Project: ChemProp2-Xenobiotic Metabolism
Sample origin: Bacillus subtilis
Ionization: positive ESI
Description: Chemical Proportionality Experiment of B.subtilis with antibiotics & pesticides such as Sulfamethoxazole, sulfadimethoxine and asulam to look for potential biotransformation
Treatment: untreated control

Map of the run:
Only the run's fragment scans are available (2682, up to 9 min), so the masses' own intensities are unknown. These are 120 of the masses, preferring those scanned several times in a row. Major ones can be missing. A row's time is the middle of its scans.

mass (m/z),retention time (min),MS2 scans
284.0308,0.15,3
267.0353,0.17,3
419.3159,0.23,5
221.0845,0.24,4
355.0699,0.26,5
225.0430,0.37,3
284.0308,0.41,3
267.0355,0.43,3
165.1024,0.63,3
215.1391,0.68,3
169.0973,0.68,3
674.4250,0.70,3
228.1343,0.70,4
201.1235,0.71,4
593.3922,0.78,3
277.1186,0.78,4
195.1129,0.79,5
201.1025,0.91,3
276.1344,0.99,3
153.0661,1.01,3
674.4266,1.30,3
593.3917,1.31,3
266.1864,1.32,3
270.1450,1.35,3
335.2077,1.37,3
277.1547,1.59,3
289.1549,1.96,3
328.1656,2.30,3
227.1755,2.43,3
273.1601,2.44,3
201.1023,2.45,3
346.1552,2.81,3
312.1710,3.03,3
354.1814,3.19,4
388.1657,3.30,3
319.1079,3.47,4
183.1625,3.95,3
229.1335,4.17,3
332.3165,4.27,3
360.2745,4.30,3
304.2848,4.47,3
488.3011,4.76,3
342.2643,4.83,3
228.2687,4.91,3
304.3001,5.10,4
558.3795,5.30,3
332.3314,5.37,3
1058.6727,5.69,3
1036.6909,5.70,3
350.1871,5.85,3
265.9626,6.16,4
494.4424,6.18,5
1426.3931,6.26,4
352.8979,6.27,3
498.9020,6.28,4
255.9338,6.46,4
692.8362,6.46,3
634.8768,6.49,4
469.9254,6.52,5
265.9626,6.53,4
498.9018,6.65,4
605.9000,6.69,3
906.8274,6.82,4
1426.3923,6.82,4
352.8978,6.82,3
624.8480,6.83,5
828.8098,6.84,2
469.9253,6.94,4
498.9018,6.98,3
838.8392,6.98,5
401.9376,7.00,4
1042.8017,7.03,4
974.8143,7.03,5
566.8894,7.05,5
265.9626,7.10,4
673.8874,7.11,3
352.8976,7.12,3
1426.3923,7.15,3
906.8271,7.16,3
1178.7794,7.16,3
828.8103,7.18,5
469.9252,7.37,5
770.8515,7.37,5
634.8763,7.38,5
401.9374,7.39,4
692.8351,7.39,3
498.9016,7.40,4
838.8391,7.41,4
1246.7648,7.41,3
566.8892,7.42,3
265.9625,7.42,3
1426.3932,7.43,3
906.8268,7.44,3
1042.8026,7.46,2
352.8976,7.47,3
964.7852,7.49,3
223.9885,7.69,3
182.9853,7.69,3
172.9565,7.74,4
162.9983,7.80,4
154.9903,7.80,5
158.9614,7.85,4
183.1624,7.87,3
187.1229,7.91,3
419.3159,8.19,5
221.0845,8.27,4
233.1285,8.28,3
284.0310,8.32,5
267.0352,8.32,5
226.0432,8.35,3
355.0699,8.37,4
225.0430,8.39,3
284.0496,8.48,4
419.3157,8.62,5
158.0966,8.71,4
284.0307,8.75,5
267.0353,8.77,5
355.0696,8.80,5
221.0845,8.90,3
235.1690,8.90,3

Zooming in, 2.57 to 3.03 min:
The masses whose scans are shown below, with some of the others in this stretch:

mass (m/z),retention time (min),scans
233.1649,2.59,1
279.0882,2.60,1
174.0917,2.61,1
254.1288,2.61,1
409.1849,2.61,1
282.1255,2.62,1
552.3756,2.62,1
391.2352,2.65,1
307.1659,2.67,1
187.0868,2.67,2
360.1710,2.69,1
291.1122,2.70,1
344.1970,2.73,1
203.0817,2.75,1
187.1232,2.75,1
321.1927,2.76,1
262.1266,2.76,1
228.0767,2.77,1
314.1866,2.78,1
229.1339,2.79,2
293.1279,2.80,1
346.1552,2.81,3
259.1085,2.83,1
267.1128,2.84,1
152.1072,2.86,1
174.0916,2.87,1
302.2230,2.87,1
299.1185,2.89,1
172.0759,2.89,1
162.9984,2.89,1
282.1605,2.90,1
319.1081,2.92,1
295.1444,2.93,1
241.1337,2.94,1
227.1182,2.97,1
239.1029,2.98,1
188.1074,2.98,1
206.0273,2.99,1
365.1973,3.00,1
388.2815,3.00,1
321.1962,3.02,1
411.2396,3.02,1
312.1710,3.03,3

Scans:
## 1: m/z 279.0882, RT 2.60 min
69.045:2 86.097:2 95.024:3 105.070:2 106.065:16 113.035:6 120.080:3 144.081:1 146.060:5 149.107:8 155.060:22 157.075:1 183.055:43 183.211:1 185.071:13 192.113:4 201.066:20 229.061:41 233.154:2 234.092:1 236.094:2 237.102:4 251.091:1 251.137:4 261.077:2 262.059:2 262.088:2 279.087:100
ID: C15H11N4O2+; most likely C15H10N4O2 as [M+H]+. No structure assigned. Estimated probability 0.99. Likely class: Harmala alkaloids.
Ranked candidates for C15H10N4O2 [M+H]+: O=C(c1cnc[nH]1)c1nccc2c1[nH]c1ccc(O)cc12 (in silico) (0.16); O=C(c1cnc[nH]1)c1nc(O)cc2c1[nH]c1ccccc12 (in silico) (0.03); not listed (0.81)
Peak assignments: 69.045 C3H5N2+; 95.024 C4H3N2O+; 113.035 C4H5N2O2+; 146.060 C9H8NO+; 155.060 C10H7N2+; 183.055 C11H7N2O+; 185.071 C11H9N2O+; 201.066 C11H9N2O2+; 279.087 C15H11N4O2+ (precursor)

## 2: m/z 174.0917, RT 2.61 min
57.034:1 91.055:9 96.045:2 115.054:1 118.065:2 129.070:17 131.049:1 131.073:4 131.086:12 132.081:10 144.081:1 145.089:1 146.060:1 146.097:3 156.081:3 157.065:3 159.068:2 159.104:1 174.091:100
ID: C11H12NO+; most likely C11H11NO as [M+H]+. No structure assigned. Estimated probability 0.72.
Peak assignments: 57.034 C3H5O+; 91.055 C7H7+; 96.045 C5H6NO+; 115.054 C9H7+; 118.065 C8H8N+; 129.070 C10H9+; 131.049 C9H7O+; 131.086 C10H11+; 132.081 C9H10N+; 146.060 C9H8NO+; 146.097 C10H12N+; 156.081 C11H10N+; 157.065 C11H9O+; 159.068 C10H9NO+•; 174.091 C11H12NO+ (precursor)

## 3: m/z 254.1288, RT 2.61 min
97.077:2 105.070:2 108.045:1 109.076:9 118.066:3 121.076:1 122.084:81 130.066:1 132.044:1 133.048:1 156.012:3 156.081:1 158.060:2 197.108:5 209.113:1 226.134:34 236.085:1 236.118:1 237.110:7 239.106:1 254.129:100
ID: Best ion formula, uncertain: C15H16N3O+. Estimated probability 0.50.
Peak assignments: 109.076 C6H9N2+; 122.084 C7H10N2+•; 197.108 C13H13N2+; 226.134 C14H16N3+; 254.129 C15H16N3O+ (precursor)

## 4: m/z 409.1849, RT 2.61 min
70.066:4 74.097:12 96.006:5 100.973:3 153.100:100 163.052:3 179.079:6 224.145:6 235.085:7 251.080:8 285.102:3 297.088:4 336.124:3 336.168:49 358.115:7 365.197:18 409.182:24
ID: C20H26N4NaO4+; most likely C20H26N4O4 as [M+Na]+. No structure assigned. Estimated probability 0.97.
Peak assignments: 70.066 C4H8N+; 74.097 C4H12N+; 96.006 C2H3NNaO2+; 153.100 C6H14N2NaO+; 179.079 C7H12N2NaO2+; 235.085 C13H12N2NaO+; 251.080 C13H12N2NaO2+; 336.168 C18H23N3NaO2+; 409.182 C20H26N4NaO4+ (precursor)

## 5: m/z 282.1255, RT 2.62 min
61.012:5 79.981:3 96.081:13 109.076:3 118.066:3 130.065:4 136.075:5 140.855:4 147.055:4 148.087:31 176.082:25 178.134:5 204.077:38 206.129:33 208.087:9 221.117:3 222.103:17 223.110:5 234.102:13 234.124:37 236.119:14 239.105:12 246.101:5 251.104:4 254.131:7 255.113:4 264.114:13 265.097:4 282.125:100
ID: C16H16N3O2+; most likely C16H15N3O2 as [M+H]+. No structure assigned. Estimated probability 0.71.
Peak assignments: 96.081 C6H10N+; 109.076 C6H9N2+; 118.066 C8H8N+; 130.065 C9H8N+; 136.075 C8H10NO+; 147.055 C8H7N2O+; 148.087 C8H10N3+; 176.082 C9H10N3O+; 204.077 C10H10N3O2+; 208.087 C13H10N3+; 222.103 C14H12N3+; 223.110 C14H13N3+•; 236.119 C15H14N3+; 239.105 C14H13N3O+•; 255.113 C15H15N2O2+; 264.114 C16H14N3O+; 265.097 C16H13N2O2+; 282.125 C16H16N3O2+ (precursor)

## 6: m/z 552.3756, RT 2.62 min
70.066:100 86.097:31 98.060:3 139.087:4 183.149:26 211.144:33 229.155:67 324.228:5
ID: C28H50N5O6+; most likely C28H49N5O6 as [M+H]+. No structure assigned. Estimated probability 0.99. Likely class: Carboxylic acids and derivatives.
Ranked candidates for C28H49N5O6 [M+H]+: CC(C)CC(N)C(=O)N1CCCC1C(=O)NC(CC(C)C)C(=O)N1CCCC1C(=O)NC(CC(C)C)C(=O)O (0.22); CCC(C)C(N)C(=O)N1CCCC1C(=O)NC(C(=O)N1CCCC1C(=O)NC(C(=O)O)C(C)CC)C(C)CC (in silico) (0.14); not listed (0.64)
Peak assignments: 70.066 C4H8N+; 86.097 C5H12N+; 139.087 C7H11N2O+; 183.149 C10H19N2O+; 211.144 C11H19N2O2+; 229.155 C11H21N2O3+

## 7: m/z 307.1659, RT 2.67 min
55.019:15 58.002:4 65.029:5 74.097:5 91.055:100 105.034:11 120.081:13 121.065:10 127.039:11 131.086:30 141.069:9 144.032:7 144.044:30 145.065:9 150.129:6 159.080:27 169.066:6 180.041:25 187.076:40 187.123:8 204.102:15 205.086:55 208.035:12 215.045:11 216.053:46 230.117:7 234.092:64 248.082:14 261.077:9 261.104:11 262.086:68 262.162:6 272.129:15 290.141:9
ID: Probably not a sample metabolite as such: calcium adduct ion, CaC12H29NO5+. Estimated probability 0.51.

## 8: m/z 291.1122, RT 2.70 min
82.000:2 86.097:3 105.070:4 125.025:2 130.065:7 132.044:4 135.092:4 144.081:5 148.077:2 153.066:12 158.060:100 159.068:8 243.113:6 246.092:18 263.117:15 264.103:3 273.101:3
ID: Best ion formula, uncertain: C18H15N2O2+. Estimated probability 0.56.
Peak assignments: 130.065 C9H8N+; 132.044 C8H6NO+; 144.081 C10H10N+; 153.066 C7H9N2O2+; 158.060 C10H8NO+; 246.092 C17H12NO+

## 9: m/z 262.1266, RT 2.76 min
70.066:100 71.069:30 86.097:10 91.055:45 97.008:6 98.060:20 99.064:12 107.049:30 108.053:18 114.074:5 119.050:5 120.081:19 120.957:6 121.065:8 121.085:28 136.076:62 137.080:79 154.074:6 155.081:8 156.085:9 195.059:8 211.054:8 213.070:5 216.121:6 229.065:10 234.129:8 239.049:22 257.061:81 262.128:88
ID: Likely cyclo(tyrosyl-prolyl), O=C1NC(Cc2ccc(O)cc2)C(=O)N2CCCC12 or a close isomer (C14H16N2O3, [M+H]+). Estimated probability 0.81. Likely class: Carboxylic acids and derivatives. The selected precursor is its M+1 isotope peak.

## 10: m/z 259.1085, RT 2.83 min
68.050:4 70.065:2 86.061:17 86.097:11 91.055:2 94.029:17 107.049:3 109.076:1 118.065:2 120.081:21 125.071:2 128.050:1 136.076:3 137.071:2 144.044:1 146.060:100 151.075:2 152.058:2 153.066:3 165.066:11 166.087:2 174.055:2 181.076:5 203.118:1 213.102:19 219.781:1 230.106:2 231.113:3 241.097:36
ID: C14H15N2O3+; most likely C14H14N2O3 as [M+H]+. No structure assigned. Estimated probability 0.82.
Peak assignments: 68.050 C4H6N+; 86.061 C4H8NO+; 94.029 C5H4NO+; 120.081 C8H10N+; 146.060 C9H8NO+; 165.066 C8H9N2O2+; 181.076 C12H9N2+; 213.102 C13H13N2O+; 241.097 C14H13N2O2+

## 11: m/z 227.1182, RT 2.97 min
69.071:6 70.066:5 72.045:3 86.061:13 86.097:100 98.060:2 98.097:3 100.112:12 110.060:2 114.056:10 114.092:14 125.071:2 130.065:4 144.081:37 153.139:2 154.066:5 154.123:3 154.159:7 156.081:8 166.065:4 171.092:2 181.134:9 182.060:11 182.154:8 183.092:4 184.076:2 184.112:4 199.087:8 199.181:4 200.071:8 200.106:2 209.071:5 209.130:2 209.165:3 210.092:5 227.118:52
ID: Best ion formula, uncertain: C14H15N2O+.

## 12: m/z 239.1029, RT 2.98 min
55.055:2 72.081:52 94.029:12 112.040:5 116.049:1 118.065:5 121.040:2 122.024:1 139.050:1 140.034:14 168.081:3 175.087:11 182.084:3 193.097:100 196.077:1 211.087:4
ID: C11H15N2O4+; most likely C11H14N2O4 as [M+H]+. No structure assigned. Estimated probability 1.00. Likely class: Carboxylic acids and derivatives.
Ranked candidates for C11H14N2O4 [M+H]+: CC(C)C(NC(=O)c1cccc(=O)[nH]1)C(=O)O (0.08); CC(C)C(NC(=O)c1ccc[nH]c1=O)C(=O)O (0.05); not listed (0.87)
Peak assignments: 72.081 C4H10N+; 94.029 C5H4NO+; 112.040 C5H6NO2+; 118.065 C8H8N+; 140.034 C6H6NO3+; 175.087 C10H11N2O+; 193.097 C10H13N2O2+

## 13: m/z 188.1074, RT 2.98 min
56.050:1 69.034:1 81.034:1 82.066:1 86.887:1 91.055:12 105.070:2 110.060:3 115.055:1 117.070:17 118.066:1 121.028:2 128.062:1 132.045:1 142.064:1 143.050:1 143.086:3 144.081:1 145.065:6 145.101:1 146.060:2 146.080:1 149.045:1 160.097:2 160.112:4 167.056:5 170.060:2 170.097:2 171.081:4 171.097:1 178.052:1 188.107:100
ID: The ion is C12H14NO+. Estimated probability 0.99.
Peak assignments: 56.050 C3H6N+; 69.034 C4H5O+; 81.034 C5H5O+; 82.066 C5H8N+; 91.055 C7H7+; 105.070 C8H9+; 110.060 C6H8NO+; 115.055 C9H7+; 117.070 C9H9+; 118.066 C8H8N+; 132.045 C8H6NO+; 143.050 C10H7O+; 143.086 C11H11+; 144.081 C10H10N+; 145.065 C10H9O+; 145.101 C11H13+; 146.060 C9H8NO+; 160.112 C11H14N+; 170.097 C12H12N+; 171.081 C12H11O+; 188.107 C12H14NO+ (precursor)

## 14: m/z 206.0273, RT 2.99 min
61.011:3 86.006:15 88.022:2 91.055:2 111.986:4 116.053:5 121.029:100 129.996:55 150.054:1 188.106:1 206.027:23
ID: C10H8NO2S+; most likely C10H7NO2S as [M+H]+. No structure assigned. Estimated probability 0.98. Likely class: Organooxygen compounds.
Ranked candidates for C10H7NO2S [M+H]+: (4-hydroxyphenyl)-(1,3-thiazol-2-yl)methanone, O=C(c1ccc(O)cc1)c1nccs1 (0.44); (2-hydroxyphenyl)-(1,3-thiazol-2-yl)methanone, O=C(c1nccs1)c1ccccc1O (0.32); not listed (0.24)
Peak assignments: 86.006 C3H4NS+; 111.986 C4H2NOS+; 121.029 C7H5O2+; 129.996 C4H4NO2S+; 206.027 C10H8NO2S+ (precursor)

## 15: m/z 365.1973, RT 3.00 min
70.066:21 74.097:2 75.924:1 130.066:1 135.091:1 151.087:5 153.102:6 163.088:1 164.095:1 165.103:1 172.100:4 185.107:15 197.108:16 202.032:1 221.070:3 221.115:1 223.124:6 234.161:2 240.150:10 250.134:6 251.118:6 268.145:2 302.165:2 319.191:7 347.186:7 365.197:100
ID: C21H25N4O2+; most likely C21H24N4O2 as [M+H]+. No structure assigned. Estimated probability 0.91.
Peak assignments: 70.066 C4H8N+; 74.097 C4H12N+; 130.066 C9H8N+; 135.091 C8H11N2+; 151.087 C8H11N2O+; 153.102 C8H13N2O+; 163.088 C9H11N2O+; 165.103 C9H13N2O+; 172.100 C11H12N2+•; 185.107 C12H13N2+; 197.108 C13H13N2+; 223.124 C15H15N2+; 234.161 C13H20N3O+; 240.150 C15H18N3+; 250.134 C16H16N3+; 251.118 C16H15N2O+; 268.145 C16H18N3O+; 302.165 C20H20N3+; 365.197 C21H25N4O2+ (precursor)

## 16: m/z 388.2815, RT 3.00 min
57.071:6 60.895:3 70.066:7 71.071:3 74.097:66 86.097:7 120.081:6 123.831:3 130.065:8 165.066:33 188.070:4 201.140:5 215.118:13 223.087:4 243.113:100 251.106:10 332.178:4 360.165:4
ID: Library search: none. Formula: undetermined. Fragments with one fitting formula: 130.065 C9H8N+, 120.081 C8H10N+, 86.097 C5H12N+.

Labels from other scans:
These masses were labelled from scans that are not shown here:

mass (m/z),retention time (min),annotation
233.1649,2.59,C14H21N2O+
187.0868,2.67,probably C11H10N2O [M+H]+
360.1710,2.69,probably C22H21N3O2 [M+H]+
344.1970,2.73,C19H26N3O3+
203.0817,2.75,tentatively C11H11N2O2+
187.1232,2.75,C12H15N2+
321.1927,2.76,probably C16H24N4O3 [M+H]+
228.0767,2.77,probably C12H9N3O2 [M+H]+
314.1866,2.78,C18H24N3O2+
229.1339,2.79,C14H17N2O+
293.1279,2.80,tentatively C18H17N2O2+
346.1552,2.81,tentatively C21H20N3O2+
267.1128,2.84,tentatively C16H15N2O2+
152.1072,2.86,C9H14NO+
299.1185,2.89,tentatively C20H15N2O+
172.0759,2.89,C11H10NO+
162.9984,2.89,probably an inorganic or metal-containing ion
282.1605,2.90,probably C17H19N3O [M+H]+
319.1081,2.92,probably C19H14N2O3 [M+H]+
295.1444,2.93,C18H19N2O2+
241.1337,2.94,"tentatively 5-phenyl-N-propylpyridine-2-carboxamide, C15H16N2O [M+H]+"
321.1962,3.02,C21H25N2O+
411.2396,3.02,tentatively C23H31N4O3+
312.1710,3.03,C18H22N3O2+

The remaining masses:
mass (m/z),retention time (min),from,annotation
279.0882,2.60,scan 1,probably C15H10N4O2 [M+H]+
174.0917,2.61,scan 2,probably C11H11NO [M+H]+
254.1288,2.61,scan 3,tentatively C15H16N3O+
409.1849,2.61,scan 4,probably C20H26N4O4 [M+Na]+
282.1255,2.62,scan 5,probably C16H15N3O2 [M+H]+
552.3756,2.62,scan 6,probably C28H49N5O6 [M+H]+
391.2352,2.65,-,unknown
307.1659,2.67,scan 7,probably a calcium adduct ion
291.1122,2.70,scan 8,tentatively C18H15N2O2+
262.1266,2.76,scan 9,perhaps an isotope peak of C14H17N2O3+
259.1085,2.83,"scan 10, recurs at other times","probably C14H14N2O3 [M+H]+ (perhaps background, or a peak's tail)"
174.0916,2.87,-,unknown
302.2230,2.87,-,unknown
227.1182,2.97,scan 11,tentatively C14H15N2O+
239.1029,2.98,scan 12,probably C11H14N2O4 [M+H]+
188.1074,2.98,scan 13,C12H14NO+
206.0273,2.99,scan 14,probably C10H7NO2S [M+H]+
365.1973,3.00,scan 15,probably C21H24N4O2 [M+H]+
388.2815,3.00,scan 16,unknown